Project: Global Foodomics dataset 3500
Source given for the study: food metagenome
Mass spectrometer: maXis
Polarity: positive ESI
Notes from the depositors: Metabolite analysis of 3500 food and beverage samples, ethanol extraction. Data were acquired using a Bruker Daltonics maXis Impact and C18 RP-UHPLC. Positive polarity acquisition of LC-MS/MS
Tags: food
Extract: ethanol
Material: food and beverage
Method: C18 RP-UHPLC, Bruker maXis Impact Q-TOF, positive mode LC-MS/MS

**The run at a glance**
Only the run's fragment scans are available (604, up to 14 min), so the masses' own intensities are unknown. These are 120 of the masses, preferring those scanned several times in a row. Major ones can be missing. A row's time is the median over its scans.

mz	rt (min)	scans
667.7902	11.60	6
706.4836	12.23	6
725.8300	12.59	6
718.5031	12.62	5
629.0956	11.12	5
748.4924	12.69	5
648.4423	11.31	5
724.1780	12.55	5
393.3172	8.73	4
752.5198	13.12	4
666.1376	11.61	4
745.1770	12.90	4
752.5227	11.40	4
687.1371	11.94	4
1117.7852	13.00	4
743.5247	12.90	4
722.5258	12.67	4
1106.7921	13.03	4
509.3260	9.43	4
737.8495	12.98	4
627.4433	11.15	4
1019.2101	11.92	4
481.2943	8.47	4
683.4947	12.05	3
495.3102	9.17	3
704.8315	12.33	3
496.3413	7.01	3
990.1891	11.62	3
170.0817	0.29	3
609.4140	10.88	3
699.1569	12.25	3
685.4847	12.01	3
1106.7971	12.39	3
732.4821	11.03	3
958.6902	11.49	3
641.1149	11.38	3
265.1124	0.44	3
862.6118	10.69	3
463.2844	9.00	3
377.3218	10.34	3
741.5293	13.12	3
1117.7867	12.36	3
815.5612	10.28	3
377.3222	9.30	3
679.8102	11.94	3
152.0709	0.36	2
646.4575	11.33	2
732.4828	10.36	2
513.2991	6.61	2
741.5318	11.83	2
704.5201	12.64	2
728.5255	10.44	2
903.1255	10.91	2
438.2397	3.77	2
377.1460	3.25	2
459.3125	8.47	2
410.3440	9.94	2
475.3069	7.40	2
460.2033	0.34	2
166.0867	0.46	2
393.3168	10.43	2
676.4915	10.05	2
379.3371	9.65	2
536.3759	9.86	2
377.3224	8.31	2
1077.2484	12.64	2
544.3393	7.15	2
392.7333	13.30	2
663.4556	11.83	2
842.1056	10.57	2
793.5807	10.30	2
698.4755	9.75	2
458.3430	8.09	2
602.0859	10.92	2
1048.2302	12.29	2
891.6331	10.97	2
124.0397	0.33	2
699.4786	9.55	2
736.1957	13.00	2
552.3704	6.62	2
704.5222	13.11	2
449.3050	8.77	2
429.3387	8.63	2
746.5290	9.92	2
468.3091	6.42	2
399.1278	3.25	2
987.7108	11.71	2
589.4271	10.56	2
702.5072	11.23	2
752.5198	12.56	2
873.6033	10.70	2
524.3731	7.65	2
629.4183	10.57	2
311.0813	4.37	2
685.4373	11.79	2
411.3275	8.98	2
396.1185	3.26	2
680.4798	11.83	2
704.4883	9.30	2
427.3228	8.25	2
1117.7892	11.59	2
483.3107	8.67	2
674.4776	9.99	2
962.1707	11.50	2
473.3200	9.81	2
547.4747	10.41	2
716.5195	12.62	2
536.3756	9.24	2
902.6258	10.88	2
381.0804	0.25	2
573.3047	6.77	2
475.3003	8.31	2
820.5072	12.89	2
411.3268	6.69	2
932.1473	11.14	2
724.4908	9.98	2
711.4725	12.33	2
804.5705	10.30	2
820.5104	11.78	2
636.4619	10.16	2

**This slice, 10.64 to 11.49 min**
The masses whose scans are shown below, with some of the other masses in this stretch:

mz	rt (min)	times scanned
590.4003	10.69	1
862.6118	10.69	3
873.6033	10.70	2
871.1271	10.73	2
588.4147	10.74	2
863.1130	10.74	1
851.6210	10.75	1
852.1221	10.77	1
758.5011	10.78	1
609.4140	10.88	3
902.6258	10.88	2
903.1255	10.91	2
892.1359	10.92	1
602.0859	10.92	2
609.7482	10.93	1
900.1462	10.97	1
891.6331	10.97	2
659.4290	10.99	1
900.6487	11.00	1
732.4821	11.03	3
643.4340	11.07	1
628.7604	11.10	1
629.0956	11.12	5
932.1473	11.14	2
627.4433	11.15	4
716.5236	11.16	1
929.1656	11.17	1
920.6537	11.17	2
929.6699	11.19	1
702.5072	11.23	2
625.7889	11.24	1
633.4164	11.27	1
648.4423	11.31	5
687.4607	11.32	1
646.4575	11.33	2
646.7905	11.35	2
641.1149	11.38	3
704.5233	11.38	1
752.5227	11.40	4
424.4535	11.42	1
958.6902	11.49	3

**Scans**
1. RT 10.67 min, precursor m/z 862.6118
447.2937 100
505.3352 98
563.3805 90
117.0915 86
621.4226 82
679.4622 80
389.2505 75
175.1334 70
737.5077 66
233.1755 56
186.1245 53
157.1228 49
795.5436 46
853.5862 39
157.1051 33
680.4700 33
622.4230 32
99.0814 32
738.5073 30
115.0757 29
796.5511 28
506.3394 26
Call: Small ions: 117.0915 C6H13O2+, 99.0814 C6H11O+.

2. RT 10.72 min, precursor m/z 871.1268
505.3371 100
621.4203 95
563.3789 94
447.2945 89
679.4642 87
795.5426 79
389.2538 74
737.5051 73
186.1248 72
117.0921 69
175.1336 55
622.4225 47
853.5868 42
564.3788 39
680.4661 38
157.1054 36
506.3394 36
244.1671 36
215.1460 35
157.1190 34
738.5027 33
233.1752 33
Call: Small ions: 117.0921 C6H13O2+.

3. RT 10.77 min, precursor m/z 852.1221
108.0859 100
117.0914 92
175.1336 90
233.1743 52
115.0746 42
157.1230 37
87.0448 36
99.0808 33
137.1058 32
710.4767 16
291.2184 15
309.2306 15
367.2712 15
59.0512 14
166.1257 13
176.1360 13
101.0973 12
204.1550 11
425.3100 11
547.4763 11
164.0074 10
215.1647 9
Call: Small ions: 157.1230 C9H17O2+, 101.0973 C6H13O+, 99.0808 C6H11O+, 87.0448 C4H7O2+.

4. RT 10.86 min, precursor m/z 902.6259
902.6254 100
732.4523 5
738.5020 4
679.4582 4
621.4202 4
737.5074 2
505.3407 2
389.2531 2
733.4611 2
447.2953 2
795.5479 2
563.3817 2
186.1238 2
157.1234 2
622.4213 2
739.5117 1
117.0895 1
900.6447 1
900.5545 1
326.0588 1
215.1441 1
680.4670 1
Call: Small ions: 157.1234 C9H17O2+.

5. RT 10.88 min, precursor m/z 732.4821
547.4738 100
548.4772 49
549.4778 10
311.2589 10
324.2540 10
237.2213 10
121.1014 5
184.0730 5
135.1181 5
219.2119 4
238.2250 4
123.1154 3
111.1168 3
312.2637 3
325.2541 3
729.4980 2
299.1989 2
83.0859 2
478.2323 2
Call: Fragments are those of a phosphatidylserine. Mass fits PS 32:2, C38H70NO10P, as [M+H]+.
Fragment ions: m/z 121.1014 C9H13+; m/z 135.1181 C10H15+; m/z 237.2213 C16H29O+; m/z 311.2589 C19H35O3+; m/z 324.2540 C19H34NO3+; m/z 547.4738 C35H63O4+

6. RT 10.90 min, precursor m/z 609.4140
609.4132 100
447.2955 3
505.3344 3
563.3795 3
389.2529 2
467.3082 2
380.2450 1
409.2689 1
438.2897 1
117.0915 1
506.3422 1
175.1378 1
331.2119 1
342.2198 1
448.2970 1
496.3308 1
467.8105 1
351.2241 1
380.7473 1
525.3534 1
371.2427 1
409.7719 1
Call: Ion formula probably C36H58NaO6+. This ion alone may not settle the call.

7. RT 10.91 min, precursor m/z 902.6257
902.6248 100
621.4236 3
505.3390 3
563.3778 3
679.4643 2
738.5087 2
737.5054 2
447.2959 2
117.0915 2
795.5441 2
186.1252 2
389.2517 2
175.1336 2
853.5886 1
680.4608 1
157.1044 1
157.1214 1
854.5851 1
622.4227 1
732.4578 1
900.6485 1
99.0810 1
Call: Small ions: 117.0915 C6H13O2+, 99.0810 C6H11O+.

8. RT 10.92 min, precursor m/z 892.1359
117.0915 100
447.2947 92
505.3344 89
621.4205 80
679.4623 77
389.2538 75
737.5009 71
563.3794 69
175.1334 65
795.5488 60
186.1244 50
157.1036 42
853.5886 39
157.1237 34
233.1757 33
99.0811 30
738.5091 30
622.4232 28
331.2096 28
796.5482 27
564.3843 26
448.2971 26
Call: Small ions: 157.1237 C9H17O2+, 117.0915 C6H13O2+, 99.0811 C6H11O+.

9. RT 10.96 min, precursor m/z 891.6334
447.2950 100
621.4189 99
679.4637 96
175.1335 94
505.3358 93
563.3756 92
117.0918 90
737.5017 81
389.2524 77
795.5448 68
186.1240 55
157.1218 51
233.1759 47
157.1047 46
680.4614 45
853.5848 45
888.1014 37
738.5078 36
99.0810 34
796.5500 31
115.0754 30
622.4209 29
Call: Likely siloxane background ion. A better scan would help confirm this. Confidence 0.93.

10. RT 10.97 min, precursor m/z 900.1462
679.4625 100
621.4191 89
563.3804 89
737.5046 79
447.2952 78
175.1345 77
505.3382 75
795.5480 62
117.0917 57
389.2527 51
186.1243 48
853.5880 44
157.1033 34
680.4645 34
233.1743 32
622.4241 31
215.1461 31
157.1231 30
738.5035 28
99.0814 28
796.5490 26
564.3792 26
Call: Small ions: 157.1231 C9H17O2+, 117.0917 C6H13O2+, 99.0814 C6H11O+.

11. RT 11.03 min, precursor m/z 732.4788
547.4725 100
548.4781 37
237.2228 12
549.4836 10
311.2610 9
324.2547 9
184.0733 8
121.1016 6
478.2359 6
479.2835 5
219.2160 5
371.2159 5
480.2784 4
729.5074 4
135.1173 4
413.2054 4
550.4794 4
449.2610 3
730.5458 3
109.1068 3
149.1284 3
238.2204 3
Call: [M+H]+ of PS 32:2, C38H70NO10P (rule-based lipid annotation).
Fragment ions: m/z 121.1016 C9H13+; m/z 135.1173 C10H15+; m/z 237.2228 C16H29O+; m/z 324.2547 C19H34NO3+; m/z 547.4725 C35H63O4+

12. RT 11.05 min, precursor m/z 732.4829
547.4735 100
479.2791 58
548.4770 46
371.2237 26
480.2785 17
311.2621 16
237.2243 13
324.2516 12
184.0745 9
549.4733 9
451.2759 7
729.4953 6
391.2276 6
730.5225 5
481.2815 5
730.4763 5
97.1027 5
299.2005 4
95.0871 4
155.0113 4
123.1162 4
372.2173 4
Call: [M+H]+ of PS 32:2, C38H70NO10P (rule-based lipid annotation).
Fragment ions: m/z 311.2621 C22H33N+•; m/z 371.2237 C23H31O4+; m/z 479.2791 C23H44O8P+; m/z 547.4735 C35H63O4+; m/z 549.4733 C31H65O7+

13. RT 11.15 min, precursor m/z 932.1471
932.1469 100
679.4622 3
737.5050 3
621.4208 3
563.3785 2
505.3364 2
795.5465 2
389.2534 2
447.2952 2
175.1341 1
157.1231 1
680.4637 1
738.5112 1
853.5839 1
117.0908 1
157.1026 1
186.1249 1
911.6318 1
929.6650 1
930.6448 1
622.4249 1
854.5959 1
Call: Small ions: 157.1231 C9H17O2+, 157.1026 C12H13+.

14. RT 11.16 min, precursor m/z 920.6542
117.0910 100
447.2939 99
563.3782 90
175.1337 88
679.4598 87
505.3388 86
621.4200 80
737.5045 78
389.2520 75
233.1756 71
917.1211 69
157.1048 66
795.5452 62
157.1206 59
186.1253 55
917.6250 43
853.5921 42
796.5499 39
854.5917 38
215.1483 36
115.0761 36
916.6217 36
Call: Small ions: 115.0761 C6H11O2+.

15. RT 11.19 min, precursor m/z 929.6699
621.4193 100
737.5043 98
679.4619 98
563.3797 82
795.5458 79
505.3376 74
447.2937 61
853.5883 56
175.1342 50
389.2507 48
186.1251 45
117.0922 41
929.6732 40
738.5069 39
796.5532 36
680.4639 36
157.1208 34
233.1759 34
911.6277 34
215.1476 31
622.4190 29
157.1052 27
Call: Small ions: 117.0922 C6H13O2+.

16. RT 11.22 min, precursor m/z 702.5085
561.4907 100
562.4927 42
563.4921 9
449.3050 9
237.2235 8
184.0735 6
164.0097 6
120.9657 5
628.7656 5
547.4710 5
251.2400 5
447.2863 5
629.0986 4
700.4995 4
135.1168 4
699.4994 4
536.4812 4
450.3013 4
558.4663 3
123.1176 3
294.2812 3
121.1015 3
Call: Ion formula C38H73NO8P+; adduct and structure open. Confidence 1.00. Likely class: Glycerophospholipids.
Fragment ions: m/z 184.0735 C5H15NO4P+; m/z 447.2863 C23H44O6P+; m/z 449.3050 C23H46O6P+; m/z 561.4907 C36H65O4+

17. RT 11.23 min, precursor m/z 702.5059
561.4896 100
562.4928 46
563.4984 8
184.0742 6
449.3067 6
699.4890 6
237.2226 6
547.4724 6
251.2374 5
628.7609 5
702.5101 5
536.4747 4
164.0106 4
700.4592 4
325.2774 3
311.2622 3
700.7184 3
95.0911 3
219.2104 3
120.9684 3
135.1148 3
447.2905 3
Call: Ion formula C38H73NO8P+; adduct and structure open. Confidence 1.00. Likely class: Glycerophospholipids.
Fragment ions: m/z 184.0742 C5H15NO4P+; m/z 237.2226 C16H29O+; m/z 251.2374 C17H31O+; m/z 449.3067 C23H46O6P+; m/z 547.4724 C35H63O4+; m/z 561.4896 C36H65O4+; m/z 702.5101 C38H73NO8P+ precursor

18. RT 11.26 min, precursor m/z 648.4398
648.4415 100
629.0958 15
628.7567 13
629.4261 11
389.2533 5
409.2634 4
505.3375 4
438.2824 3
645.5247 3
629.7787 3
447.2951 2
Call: Ion formula probably C39H63NNaO3S+. A better scan would help confirm this.

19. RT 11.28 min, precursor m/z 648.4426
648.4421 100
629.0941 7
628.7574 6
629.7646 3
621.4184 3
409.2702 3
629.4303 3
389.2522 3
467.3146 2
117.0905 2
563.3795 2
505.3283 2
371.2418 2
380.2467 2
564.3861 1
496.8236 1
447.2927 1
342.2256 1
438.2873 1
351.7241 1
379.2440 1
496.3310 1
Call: Ion formula probably C39H63NNaO3S+. A better scan would help confirm this.

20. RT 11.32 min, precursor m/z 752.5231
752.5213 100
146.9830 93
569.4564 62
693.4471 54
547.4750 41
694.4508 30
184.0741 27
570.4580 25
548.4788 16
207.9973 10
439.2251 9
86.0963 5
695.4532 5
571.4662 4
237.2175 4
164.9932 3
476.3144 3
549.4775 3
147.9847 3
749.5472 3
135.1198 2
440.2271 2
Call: Likely formula C40H76NO8P ([M+Na]+, ion C40H76NNaO8P+). Confidence 0.82. Likely class: Glycerophospholipids.
Fragment ions: m/z 86.0963 C5H12N+; m/z 146.9830 C2H5NaO4P+; m/z 439.2251 C21H37NaO6P+; m/z 547.4750 C35H63O4+; m/z 693.4471 C37H67NaO8P+ (C3H9N lost); m/z 752.5213 C40H76NNaO8P+ precursor

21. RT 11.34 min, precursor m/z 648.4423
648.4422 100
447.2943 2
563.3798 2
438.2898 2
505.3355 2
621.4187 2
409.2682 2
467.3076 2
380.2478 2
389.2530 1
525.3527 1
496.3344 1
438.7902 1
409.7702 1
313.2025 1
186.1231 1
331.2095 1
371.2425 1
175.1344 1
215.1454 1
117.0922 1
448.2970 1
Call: Ion formula probably C39H63NNaO3S+. A better scan would help confirm this. Confidence 0.70.
Fragment ions: m/z 117.0922 C6H13O2+; m/z 175.1344 C9H19O3+; m/z 313.2025 C18H28NNaO2+•; m/z 371.2425 C24H35OS+; m/z 389.2530 C24H37O2S+; m/z 409.2682 C23H39NO3S+•; m/z 496.3344 C30H49NaO2S+•; m/z 505.3355 C31H48NNaOS+•; m/z 621.4187 C37H60NNaO3S+•; m/z 648.4422 C39H63NNaO3S+ precursor

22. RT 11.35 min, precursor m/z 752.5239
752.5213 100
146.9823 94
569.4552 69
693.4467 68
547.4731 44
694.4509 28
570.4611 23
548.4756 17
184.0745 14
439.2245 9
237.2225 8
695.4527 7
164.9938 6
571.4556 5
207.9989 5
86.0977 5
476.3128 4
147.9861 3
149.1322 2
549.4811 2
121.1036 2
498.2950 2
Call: Likely formula C40H76NO8P ([M+Na]+, ion C40H76NNaO8P+). Confidence 0.93. Likely class: Glycerophospholipids.
Fragment ions: m/z 86.0977 C5H12N+; m/z 146.9823 C2H5NaO4P+; m/z 164.9938 C2H7NaO5P+; m/z 207.9989 C3H8NNaO6P+; m/z 237.2225 C16H29O+; m/z 439.2245 C21H37NaO6P+; m/z 693.4467 C37H67NaO8P+ (C3H9N lost); m/z 752.5213 C40H76NNaO8P+ precursor

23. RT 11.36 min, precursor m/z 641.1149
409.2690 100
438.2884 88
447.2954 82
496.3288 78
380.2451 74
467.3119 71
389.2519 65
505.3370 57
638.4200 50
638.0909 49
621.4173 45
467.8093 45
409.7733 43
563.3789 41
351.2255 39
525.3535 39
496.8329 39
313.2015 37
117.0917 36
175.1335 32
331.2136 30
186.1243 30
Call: Small ions: 117.0917 C6H13O2+.

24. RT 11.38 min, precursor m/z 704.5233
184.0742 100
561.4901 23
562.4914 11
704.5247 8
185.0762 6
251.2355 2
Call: Level 3: PC 30:1 | C38H74NO8P | [M+H]+.
Fragment ions: m/z 184.0742 C5H15NO4P+; m/z 561.4901 C36H65O4+; m/z 704.5247 C38H75NO8P+ precursor

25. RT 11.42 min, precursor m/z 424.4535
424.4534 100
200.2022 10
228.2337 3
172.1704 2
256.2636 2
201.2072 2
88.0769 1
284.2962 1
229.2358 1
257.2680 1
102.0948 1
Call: Likely formula C28H57NO ([M+H]+, ion C28H58NO+). Confidence 0.98. Likely class: Fatty Acyls.
Fragment ions: m/z 88.0769 C4H10NO+; m/z 172.1704 C10H22NO+; m/z 200.2022 C12H26NO+; m/z 228.2337 C14H30NO+; m/z 256.2636 C16H34NO+; m/z 284.2962 C18H38NO+; m/z 424.4534 C28H58NO+ precursor
Ranked candidates for C28H57NO [M+H]+: 46% N-hexadecyldodecanamide, CCCCCCCCCCCCCCCCNC(=O)CCCCCCCCCCC; 14% N-dodecylhexadecanamide, CCCCCCCCCCCCCCCC(=O)NCCCCCCCCCCCC; 7% N-octadecyldecanamide, CCCCCCCCCCCCCCCCCCNC(=O)CCCCCCCCC; 4% N-octylicosanamide, CCCCCCCCCCCCCCCCCCCC(=O)NCCCCCCCC; 3% N-tetradecyltetradecanamide, CCCCCCCCCCCCCCNC(=O)CCCCCCCCCCCCC; 26% none of these

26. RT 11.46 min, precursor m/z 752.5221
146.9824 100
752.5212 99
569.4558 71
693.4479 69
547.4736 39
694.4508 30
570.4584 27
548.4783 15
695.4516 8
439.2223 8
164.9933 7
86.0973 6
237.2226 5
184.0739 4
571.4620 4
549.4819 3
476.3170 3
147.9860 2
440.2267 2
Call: Likely formula C40H76NO8P ([M+Na]+, ion C40H76NNaO8P+). Confidence 0.82. Likely class: Glycerophospholipids.
Fragment ions: m/z 86.0973 C5H12N+; m/z 146.9824 C2H5NaO4P+; m/z 164.9933 C2H7NaO5P+; m/z 237.2226 C16H29O+; m/z 439.2223 C21H37NaO6P+; m/z 693.4479 C37H67NaO8P+ (C3H9N lost); m/z 752.5212 C40H76NNaO8P+ precursor

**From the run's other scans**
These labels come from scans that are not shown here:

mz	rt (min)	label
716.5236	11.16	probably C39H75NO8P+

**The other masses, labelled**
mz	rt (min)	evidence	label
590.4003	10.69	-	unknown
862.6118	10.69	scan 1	unknown
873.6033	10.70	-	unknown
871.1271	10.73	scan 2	unknown
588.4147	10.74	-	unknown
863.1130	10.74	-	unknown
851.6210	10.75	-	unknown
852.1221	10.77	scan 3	unknown
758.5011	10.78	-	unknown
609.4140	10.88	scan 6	tentatively C36H58NaO6+
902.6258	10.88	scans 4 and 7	unknown
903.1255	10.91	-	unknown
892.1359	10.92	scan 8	unknown
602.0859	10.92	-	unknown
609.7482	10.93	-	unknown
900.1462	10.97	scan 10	unknown
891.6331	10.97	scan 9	probably a siloxane background ion
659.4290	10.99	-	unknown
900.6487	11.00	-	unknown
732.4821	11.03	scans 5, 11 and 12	PS 32:2, C38H70NO10P [M+H]+
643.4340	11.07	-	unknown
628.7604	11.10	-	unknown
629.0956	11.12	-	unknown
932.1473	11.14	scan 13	unknown
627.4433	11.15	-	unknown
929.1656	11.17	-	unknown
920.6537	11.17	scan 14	unknown
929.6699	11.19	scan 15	unknown
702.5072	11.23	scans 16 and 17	C38H73NO8P+
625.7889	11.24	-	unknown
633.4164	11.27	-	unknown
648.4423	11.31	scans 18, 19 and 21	tentatively C39H63NNaO3S+
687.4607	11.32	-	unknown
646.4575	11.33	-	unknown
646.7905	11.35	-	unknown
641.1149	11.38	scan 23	unknown
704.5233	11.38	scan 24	PC 30:1, C38H74NO8P [M+H]+
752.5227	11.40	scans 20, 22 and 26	probably C40H76NO8P [M+Na]+
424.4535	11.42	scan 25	probably C28H57NO [M+H]+
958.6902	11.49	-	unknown